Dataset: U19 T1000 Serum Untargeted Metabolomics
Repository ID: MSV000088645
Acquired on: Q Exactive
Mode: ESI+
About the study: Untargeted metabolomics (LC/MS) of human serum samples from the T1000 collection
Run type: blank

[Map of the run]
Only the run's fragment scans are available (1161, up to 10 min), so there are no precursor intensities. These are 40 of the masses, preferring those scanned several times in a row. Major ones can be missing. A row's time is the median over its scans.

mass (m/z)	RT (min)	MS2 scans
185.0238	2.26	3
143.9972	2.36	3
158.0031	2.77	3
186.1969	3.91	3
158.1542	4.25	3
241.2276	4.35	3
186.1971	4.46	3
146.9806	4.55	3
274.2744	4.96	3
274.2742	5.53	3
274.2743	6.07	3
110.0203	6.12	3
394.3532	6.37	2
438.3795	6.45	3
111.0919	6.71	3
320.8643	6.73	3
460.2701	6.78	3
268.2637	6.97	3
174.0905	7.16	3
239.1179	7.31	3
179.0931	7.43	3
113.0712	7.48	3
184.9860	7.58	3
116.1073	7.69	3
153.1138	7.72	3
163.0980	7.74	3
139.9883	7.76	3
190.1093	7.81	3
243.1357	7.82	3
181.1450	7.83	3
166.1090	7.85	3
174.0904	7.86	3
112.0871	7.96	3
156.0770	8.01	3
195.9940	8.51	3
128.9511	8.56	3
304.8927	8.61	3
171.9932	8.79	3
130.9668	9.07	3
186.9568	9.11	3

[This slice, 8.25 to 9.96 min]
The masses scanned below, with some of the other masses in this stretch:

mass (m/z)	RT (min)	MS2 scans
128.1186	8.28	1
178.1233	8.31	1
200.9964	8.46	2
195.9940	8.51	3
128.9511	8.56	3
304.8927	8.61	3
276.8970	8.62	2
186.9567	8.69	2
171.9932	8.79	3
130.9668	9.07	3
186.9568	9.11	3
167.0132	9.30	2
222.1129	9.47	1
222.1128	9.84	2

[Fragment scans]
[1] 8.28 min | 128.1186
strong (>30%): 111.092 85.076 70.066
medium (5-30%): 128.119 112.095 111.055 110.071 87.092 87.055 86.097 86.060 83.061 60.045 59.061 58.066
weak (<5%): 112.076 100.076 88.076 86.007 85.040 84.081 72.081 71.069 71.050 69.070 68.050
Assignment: Ion formula C6H14N3+; adduct and structure open. (p = 1.00).
Peaks: 128.119: C6H14N3+ (precursor); 111.092: C6H11N2+ (NH3 lost); 87.092: C4H11N2+ (C2H3N lost); 86.097: C5H12N+ (CH2N2 lost); 85.076: C4H9N2+ (C2H5N lost); 83.061: C4H7N2+ (C2H7N lost); 70.066: C4H8N+ (C2H6N2 lost); 59.061: C2H7N2+ (C4H7N lost); 58.066: C3H8N+ (C3H6N2 lost)
Candidates for C6H13N3 [M+H]+, with the chance of each: 2-(2-methyl-4,5-dihydroimidazol-1-yl)ethanamine, CC1=NCCN1CCN: 10%; other: 90%

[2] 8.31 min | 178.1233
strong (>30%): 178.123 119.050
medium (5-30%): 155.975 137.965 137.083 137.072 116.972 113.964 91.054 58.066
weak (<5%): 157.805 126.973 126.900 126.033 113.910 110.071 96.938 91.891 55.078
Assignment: Ion formula C11H16NO+; adduct and structure open. (p = 0.95).
Peaks: 178.123: C11H16NO+ (precursor); 137.083: C8H11NO+•; 119.050: C8H7O+ (C3H9N lost); 91.054: C7H7+ (C4H9NO lost); 58.066: C3H8N+
Candidates for C11H16NO [M]+, with the chance of each: (2-formylphenyl)methyl-trimethylazanium, C[N+](C)(C)Cc1ccccc1C=O: 21%; (3-formylphenyl)methyl-trimethylazanium, C[N+](C)(C)Cc1cccc(C=O)c1: 14%; trimethyl(phenacyl)azanium, C[N+](C)(C)CC(=O)c1ccccc1: 13%; (4-formylphenyl)methyl-trimethylazanium, C[N+](C)(C)Cc1ccc(C=O)cc1: 5%; other: 47%

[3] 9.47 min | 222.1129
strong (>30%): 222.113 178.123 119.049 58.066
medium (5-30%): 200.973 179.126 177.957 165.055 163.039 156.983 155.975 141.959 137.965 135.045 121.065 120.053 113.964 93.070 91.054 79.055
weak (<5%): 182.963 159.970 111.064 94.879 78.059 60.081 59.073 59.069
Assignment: Ion formula C12H16NO3+; adduct and structure open. (p = 1.00).
Peaks: 222.113: C12H16NO3+ (precursor); 178.123: C11H16NO+ (CO2 lost); 165.055: C9H9O3+ (C3H7N lost); 163.039: C9H7O3+ (C3H9N lost); 135.045: C8H7O2+ (C4H9NO lost); 121.065: C8H9O+; 119.049: C8H7O+; 93.070: C7H9+; 91.054: C7H7+; 79.055: C6H7+; 60.081: C3H10N+; 58.066: C3H8N+

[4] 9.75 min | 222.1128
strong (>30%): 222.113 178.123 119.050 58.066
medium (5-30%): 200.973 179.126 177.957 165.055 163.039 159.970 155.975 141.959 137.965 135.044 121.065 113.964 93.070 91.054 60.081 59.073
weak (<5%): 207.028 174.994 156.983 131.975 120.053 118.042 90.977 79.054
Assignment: Ion formula C12H16NO3+; adduct and structure open. (p = 1.00).
Peaks: 222.113: C12H16NO3+ (precursor); 178.123: C11H16NO+ (CO2 lost); 165.055: C9H9O3+ (C3H7N lost); 163.039: C9H7O3+ (C3H9N lost); 135.044: C8H7O2+ (C4H9NO lost); 121.065: C8H9O+; 119.050: C8H7O+; 93.070: C7H9+; 91.054: C7H7+; 79.054: C6H7+; 60.081: C3H10N+; 58.066: C3H8N+

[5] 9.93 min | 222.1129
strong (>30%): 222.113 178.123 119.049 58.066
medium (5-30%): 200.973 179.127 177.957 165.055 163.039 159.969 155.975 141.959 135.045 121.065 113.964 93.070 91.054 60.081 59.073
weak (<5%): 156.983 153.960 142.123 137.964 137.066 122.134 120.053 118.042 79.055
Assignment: Ion formula C12H16NO3+; adduct and structure open. (p = 1.00).
Peaks: 222.113: C12H16NO3+ (precursor); 178.123: C11H16NO+ (CO2 lost); 165.055: C9H9O3+ (C3H7N lost); 163.039: C9H7O3+ (C3H9N lost); 135.045: C8H7O2+ (C4H9NO lost); 121.065: C8H9O+; 119.049: C8H7O+; 93.070: C7H9+; 91.054: C7H7+; 79.055: C6H7+; 60.081: C3H10N+; 58.066: C3H8N+

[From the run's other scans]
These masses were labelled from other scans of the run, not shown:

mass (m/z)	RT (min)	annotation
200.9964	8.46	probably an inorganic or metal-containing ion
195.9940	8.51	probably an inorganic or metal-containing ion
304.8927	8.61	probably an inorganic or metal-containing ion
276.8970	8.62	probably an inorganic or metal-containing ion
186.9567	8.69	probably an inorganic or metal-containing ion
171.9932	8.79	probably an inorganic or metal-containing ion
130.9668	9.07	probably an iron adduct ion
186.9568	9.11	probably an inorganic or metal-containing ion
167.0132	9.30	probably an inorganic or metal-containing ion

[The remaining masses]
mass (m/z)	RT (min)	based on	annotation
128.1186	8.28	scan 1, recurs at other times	C6H14N3+ (perhaps background, or a peak's tail)
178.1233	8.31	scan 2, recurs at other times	C11H16NO+ (perhaps background, or a peak's tail)
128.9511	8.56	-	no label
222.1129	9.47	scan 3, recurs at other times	C12H16NO3+ (perhaps background, or a peak's tail)
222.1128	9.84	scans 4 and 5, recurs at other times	C12H16NO3+ (perhaps background, or a peak's tail)